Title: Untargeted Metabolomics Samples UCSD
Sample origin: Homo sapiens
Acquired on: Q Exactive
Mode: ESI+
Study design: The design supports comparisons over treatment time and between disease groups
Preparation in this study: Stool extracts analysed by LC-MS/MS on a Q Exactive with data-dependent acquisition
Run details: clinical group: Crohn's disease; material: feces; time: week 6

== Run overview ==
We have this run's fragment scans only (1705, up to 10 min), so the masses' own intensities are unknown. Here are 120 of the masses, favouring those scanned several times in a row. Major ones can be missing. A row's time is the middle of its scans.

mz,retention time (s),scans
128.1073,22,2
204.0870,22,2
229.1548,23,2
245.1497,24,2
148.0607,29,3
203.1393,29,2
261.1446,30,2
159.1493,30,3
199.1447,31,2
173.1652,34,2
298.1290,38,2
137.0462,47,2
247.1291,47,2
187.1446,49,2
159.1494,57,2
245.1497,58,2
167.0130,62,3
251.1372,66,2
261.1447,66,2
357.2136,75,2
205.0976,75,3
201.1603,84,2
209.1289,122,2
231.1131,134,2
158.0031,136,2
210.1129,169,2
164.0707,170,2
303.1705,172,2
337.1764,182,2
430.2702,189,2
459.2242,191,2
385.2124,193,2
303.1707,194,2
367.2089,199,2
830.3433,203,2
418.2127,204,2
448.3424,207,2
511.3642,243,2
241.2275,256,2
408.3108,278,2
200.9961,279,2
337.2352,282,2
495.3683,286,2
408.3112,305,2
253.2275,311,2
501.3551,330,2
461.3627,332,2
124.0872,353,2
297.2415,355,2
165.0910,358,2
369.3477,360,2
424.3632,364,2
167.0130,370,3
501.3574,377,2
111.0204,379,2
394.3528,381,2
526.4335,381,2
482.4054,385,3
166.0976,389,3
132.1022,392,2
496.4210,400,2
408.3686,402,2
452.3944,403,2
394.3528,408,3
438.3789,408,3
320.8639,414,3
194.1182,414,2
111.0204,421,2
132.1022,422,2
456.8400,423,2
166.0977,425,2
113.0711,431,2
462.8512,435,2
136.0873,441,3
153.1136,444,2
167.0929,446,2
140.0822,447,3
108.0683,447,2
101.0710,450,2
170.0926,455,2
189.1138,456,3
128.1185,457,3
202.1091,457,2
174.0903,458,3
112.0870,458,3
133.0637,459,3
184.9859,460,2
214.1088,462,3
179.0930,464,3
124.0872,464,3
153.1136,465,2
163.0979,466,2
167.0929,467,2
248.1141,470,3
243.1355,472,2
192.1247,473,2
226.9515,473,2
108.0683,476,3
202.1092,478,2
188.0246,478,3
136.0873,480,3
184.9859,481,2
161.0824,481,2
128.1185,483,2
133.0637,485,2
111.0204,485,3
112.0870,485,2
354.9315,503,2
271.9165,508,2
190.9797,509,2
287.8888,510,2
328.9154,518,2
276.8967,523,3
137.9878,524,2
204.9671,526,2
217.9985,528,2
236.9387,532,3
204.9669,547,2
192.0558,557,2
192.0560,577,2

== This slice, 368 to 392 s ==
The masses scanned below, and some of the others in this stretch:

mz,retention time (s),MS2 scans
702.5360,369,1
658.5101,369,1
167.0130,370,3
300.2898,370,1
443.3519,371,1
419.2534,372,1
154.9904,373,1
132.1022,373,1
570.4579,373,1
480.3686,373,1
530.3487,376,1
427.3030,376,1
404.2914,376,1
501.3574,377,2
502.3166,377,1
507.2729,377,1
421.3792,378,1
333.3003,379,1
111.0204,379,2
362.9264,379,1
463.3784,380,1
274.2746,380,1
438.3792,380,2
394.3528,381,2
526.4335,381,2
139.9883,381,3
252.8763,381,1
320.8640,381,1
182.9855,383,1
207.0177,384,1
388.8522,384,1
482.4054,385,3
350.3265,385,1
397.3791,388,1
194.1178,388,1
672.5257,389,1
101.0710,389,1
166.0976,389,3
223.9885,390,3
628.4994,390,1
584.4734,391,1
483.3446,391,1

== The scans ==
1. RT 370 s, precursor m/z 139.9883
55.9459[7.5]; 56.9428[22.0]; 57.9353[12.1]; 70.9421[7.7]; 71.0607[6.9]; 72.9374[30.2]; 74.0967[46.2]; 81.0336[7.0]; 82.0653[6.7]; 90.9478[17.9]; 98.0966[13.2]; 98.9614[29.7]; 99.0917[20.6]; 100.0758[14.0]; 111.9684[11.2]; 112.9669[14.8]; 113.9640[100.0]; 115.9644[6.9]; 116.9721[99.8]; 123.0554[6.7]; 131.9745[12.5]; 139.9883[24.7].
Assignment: Likely inorganic or metal-containing ion.

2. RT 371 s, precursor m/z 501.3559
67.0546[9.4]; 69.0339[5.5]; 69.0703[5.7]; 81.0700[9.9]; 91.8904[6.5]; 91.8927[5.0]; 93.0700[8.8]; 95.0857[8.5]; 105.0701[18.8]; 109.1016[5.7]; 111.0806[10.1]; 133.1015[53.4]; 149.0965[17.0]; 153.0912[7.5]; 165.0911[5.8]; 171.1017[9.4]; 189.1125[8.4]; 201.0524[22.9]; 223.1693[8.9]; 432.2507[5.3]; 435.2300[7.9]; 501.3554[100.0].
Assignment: Ion C29H50NaO5+, likely [M+Na]+ of C29H50O5; structure open. This ion alone may not settle the call.
Fragment ions: 501.3554: precursor; 223.1693: C14H23O2+; 201.0524: C10H10NaO3+; 189.1125: C9H17O4+; 171.1017: C9H15O3+; 165.0911: C10H13O2+; 153.0912: C9H13O2+; 149.0965: C10H13O+; 133.1015: C10H13+; 111.0806: C7H11O+; 109.1016: C8H13+; 105.0701: C8H9+; 95.0857: C7H11+; 93.0700: C7H9+; 81.0700: C6H9+; 69.0703: C5H9+; 69.0339: C4H5O+; 67.0546: C5H7+

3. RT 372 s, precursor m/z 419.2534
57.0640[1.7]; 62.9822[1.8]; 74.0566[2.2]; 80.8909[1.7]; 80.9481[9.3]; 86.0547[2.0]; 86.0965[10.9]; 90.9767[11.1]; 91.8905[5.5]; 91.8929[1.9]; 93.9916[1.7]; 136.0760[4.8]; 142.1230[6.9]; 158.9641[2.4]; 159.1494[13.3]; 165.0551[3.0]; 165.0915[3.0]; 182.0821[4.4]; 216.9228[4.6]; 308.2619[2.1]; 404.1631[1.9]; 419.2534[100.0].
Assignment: Low-mass fragments fit 165.0915 C10H13O2+, 159.1494 C8H19N2O+, 142.1230 C8H16NO+, 136.0760 C8H10NO+, 86.0965 C5H12N+.

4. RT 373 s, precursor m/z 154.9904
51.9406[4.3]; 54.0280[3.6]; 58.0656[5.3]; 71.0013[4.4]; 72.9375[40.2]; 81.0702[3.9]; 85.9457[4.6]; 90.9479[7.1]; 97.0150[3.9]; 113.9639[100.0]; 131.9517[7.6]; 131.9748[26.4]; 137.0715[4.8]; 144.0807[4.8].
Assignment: Likely inorganic or metal-containing ion.

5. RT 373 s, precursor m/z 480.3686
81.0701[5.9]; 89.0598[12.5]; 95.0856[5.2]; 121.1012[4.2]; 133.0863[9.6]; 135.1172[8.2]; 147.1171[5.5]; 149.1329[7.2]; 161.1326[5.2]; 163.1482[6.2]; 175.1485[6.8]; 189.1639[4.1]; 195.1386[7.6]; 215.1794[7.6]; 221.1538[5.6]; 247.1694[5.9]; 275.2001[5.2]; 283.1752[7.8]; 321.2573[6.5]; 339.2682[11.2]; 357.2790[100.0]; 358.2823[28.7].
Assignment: Ion formula probably C28H50NO5+. Much of the strong signal is not assigned to this ion.

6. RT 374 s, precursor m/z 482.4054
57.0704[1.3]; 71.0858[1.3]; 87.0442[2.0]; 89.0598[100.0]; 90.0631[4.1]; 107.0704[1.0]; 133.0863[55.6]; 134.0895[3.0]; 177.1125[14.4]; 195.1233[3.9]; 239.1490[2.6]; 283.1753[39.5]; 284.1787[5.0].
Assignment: Ion C25H56NO7+, likely [M+NH4]+ of C25H52O7; structure open. Likely class: Organooxygen compounds.
Fragment ions: 283.1753: C12H27O7+
Possible structures for C25H52O7 [M+NH4]+ (probability): CCCCCCCCCCCCCOCCOCCOCCOCCOCCOCCO: 27%; CCCCCCCCCCCC(C)OCCOCCOCCOCCOCCOCCO (in silico): 8%; other: 65%

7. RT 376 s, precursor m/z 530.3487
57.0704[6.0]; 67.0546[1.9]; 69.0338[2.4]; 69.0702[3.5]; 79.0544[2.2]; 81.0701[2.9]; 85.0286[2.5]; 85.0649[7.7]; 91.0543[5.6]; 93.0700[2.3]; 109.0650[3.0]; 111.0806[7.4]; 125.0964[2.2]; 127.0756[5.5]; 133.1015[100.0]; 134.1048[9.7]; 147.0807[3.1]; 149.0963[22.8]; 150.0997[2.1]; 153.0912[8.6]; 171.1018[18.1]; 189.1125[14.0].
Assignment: Ion C31H48NO6+, likely [M+NH4]+ of C31H44O6; structure open. Likely class: Benzene and substituted derivatives.
Fragment ions: 189.1125: C9H17O4+; 171.1018: C9H15O3+; 153.0912: C9H13O2+; 149.0963: C10H13O+; 133.1015: C10H13+; 127.0756: C7H11O2+; 111.0806: C7H11O+; 91.0543: C7H7+; 85.0649: C5H9O+; 57.0704: C4H9+

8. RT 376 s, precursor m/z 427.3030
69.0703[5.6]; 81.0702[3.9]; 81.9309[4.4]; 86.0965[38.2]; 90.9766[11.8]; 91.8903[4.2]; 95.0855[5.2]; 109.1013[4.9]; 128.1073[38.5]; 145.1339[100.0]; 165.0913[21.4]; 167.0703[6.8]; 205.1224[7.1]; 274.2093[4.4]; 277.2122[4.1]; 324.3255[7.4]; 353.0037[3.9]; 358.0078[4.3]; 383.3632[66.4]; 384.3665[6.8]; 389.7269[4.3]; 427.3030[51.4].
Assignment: Low-mass fragments fit 165.0913 C10H13O2+, 145.1339 C7H17N2O+, 128.1073 C7H14NO+, 95.0855 C7H11+, 86.0965 C5H12N+, 69.0703 C5H9+.

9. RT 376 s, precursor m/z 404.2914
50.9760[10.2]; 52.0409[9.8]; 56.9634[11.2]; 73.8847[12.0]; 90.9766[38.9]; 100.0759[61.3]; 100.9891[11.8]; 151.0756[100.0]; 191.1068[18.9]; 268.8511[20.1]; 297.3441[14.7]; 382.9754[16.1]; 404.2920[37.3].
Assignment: Ion formula probably C23H38N3O3+.
Fragment ions: 404.2920: precursor; 191.1068: C12H15O2+; 151.0756: C9H11O2+; 100.0759: C5H10NO+

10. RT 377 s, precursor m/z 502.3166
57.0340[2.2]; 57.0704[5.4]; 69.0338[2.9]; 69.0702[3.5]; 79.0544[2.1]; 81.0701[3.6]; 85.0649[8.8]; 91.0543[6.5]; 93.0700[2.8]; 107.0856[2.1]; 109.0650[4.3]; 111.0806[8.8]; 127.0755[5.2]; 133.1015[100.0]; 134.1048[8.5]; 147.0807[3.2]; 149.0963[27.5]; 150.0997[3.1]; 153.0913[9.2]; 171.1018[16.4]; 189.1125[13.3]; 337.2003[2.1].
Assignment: C29H40O6, [M+NH4]+: CCCc1ccc(C2OC(C(O)CO)C3OC(c4ccc(CCC)cc4)OC(CCC)C3O2)cc1 or an isomer (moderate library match). (Benzenoids / Benzene and substituted derivatives).
Fragment ions: 189.1125: C9H17O4+; 171.1018: C9H15O3+; 153.0913: C9H13O2+; 149.0963: C10H13O+; 147.0807: C10H11O+; 133.1015: C10H13+; 109.0650: C7H9O+; 91.0543: C7H7+; 85.0649: C5H9O+; 79.0544: C6H7+

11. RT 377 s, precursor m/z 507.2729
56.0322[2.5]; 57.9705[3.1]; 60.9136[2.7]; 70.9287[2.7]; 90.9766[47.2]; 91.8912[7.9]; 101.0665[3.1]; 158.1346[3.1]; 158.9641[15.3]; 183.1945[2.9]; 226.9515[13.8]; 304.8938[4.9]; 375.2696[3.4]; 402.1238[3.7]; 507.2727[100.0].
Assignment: Elutes with scan 10, and the two masses fit one molecule, C29H40O6, as [M+NH4]+ there and [M+Na]+ here. So this ion is probably C29H40NaO6+.

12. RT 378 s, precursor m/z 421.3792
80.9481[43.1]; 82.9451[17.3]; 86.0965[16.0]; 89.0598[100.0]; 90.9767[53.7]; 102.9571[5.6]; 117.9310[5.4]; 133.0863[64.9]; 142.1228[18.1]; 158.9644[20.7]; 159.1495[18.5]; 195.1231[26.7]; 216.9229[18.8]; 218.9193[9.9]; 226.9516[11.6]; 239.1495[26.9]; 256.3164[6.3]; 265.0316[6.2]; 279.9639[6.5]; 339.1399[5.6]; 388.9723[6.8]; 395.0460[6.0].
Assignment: Ion formula probably C26H49N2O2+. Much of the strong signal is not assigned to this ion.

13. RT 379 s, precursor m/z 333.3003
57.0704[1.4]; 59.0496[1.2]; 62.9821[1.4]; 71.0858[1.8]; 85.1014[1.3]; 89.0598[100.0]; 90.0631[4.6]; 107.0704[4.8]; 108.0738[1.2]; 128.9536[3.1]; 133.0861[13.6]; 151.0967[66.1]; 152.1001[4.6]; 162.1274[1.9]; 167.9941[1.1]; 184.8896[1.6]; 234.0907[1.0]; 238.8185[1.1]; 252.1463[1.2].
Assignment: [M+H]+ of C19H40O4; probably 2-[2-(2-tridecoxyethoxy)ethoxy]ethanol, CCCCCCCCCCCCCOCCOCCOCCO or a near isomer. Likely class: Organooxygen compounds.
Fragment ions: 151.0967: C6H15O4+; 107.0704: C4H11O3+

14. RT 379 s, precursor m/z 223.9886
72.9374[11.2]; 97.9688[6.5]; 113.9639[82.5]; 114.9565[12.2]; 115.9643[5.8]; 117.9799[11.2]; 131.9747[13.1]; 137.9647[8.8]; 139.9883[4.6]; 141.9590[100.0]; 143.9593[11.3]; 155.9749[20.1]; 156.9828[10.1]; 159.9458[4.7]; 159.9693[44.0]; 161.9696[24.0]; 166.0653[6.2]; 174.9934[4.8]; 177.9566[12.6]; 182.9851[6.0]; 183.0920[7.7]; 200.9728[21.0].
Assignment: Likely inorganic or metal-containing ion.

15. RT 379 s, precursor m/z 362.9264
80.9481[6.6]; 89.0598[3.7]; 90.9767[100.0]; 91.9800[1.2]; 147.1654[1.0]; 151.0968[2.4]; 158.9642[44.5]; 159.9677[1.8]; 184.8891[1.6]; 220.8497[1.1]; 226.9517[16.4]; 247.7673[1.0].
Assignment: Likely salt cluster ion.

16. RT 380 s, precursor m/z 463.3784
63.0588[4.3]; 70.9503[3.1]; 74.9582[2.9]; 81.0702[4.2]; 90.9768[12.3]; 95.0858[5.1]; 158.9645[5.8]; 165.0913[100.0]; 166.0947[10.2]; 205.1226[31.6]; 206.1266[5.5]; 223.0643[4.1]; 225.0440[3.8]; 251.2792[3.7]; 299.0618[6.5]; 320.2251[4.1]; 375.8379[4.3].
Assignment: Ion formula probably C29H51O4+. Likely class: Prenol lipids.
Fragment ions: 205.1226: C13H17O2+; 165.0913: C10H13O2+; 95.0858: C7H11+; 81.0702: C6H9+
Possible structures for C29H50O4 [M+H]+ (probability): Cc1c(C)c2c(c(C)c1O)CCC(C)(CCCC(C)CCCC(C)(O)CCCC(C)(C)O)O2: 37%; CC1=C(C)C(=O)C(CCC(C)(O)CCCC(C)CCCC(C)CCCC(C)CO)=C(C)C1=O: 6%; CC1=C(C)C(=O)C(CCC(C)(O)CCCC(C)CCCC(C)CCCC(C)(C)O)=C(C)C1=O: 5%; Cc1c(C)c2c(c(C)c1O)CCC(C)(CCCC(C)CC(O)CC(C)CCCC(C)(C)O)O2: 5%; other: 47%

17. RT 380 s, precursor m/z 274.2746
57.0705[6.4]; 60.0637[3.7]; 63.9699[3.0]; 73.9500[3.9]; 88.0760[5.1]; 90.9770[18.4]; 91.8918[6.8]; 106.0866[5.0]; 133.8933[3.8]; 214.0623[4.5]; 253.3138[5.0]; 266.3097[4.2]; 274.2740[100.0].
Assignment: Ion formula probably C16H36NO2+.

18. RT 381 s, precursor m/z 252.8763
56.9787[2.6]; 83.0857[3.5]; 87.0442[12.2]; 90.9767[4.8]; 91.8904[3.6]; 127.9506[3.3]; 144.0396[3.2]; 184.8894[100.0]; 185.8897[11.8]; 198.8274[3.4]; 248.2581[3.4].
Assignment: Likely inorganic or metal-containing ion. This scan alone may not settle the call.

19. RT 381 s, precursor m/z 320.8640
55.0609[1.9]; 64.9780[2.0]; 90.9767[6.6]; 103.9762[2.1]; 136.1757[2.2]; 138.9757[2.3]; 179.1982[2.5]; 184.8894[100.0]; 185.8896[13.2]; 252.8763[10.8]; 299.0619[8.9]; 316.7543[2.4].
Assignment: Likely inorganic or metal-containing ion.

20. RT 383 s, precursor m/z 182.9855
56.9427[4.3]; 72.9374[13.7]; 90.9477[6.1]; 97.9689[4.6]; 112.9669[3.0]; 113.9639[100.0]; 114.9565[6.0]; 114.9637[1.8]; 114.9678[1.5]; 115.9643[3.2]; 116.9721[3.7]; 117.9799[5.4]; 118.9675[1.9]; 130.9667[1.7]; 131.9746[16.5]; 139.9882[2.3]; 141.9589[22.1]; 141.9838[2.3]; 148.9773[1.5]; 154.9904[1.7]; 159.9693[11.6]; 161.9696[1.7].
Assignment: Likely inorganic or metal-containing ion.

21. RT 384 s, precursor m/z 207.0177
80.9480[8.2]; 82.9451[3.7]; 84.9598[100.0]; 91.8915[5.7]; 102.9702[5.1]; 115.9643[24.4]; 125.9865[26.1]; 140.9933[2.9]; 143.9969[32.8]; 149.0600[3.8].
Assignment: Likely inorganic or metal-containing ion.

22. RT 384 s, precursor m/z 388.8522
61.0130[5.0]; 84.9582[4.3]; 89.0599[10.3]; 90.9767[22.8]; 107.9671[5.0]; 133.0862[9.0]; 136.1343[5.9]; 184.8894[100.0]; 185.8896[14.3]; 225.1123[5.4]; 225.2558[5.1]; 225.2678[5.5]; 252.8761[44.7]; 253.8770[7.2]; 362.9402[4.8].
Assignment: Likely inorganic or metal-containing ion.

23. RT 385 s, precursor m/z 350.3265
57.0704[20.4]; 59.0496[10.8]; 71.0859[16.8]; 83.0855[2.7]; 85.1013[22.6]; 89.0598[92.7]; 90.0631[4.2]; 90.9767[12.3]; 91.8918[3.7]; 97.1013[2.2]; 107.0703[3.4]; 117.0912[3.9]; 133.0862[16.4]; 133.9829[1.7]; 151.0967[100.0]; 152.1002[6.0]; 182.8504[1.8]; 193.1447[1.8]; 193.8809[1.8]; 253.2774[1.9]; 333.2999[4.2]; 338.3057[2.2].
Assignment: [M+NH4]+ of C19H40O4; a weak lead is 2-[2-(2-tridecoxyethoxy)ethoxy]ethanol, CCCCCCCCCCCCCOCCOCCOCCO or something close to it. Likely class: Organooxygen compounds.
Fragment ions: 333.2999: C19H41O4+; 151.0967: C6H15O4+; 85.1013: C6H13+; 71.0859: C5H11+; 59.0496: C3H7O+; 57.0704: C4H9+

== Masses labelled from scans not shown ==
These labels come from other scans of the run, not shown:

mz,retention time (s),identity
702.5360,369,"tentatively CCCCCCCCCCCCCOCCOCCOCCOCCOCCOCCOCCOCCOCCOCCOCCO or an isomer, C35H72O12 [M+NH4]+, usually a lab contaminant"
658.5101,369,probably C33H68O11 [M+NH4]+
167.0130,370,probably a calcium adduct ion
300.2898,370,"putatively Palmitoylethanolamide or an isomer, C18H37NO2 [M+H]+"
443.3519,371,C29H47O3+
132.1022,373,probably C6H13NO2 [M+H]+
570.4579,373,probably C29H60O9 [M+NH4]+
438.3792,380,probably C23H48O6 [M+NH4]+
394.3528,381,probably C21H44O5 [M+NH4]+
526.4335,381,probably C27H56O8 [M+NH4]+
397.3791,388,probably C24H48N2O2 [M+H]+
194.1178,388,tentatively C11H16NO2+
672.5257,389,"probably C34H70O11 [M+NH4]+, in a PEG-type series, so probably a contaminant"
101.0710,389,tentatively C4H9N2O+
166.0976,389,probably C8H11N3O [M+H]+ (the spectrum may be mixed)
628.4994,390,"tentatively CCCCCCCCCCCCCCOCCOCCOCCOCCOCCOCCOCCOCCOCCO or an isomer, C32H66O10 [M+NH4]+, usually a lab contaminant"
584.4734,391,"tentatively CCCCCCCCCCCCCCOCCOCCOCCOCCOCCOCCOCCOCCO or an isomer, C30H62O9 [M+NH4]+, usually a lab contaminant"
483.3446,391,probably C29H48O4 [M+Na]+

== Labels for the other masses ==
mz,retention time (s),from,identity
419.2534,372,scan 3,unknown
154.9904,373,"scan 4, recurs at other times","probably an inorganic or metal-containing ion (perhaps background, or a peak's tail)"
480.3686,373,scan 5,tentatively C28H50NO5+ (the spectrum may be mixed)
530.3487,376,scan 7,probably C31H44O6 [M+NH4]+
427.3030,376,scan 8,unknown
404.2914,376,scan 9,tentatively C23H38N3O3+
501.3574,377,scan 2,probably C29H50O5 [M+Na]+
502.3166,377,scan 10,"tentatively CCCc1ccc(C2OC(C(O)CO)C3OC(c4ccc(CCC)cc4)OC(CCC)C3O2)cc1 or an isomer, C29H40O6 [M+NH4]+"
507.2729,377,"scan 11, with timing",probably [M+Na]+ of the molecule that gives 502.3166 (C29H40O6)
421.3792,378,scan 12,tentatively C26H49N2O2+ (the spectrum may be mixed)
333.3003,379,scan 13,"likely 2-[2-(2-tridecoxyethoxy)ethoxy]ethanol or an isomer, C19H40O4 [M+H]+, usually a lab contaminant"
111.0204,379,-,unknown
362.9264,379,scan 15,probably a salt cluster ion
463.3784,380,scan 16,tentatively C29H51O4+
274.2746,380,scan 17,tentatively C16H36NO2+
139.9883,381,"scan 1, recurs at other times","probably an inorganic or metal-containing ion (perhaps background, or a peak's tail)"
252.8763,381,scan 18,probably an inorganic or metal-containing ion
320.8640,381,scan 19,probably an inorganic or metal-containing ion
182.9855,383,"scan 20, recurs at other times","probably an inorganic or metal-containing ion (perhaps background, or a peak's tail)"
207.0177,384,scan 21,probably an inorganic or metal-containing ion
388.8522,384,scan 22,probably an inorganic or metal-containing ion
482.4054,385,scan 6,probably C25H52O7 [M+NH4]+
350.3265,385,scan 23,"tentatively 2-[2-(2-tridecoxyethoxy)ethoxy]ethanol or an isomer, C19H40O4 [M+NH4]+, usually a lab contaminant"
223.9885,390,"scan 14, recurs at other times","probably an inorganic or metal-containing ion (perhaps background, or a peak's tail)"

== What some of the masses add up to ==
- At 377 s, 2 masses probably come from one molecule, tentatively CCCc1ccc(C2OC(C(O)CO)C3OC(c4ccc(CCC)cc4)OC(CCC)C3O2)cc1 or an isomer (C29H40O6): 502.3166 [M+NH4]+ and 507.2729 [M+Na]+.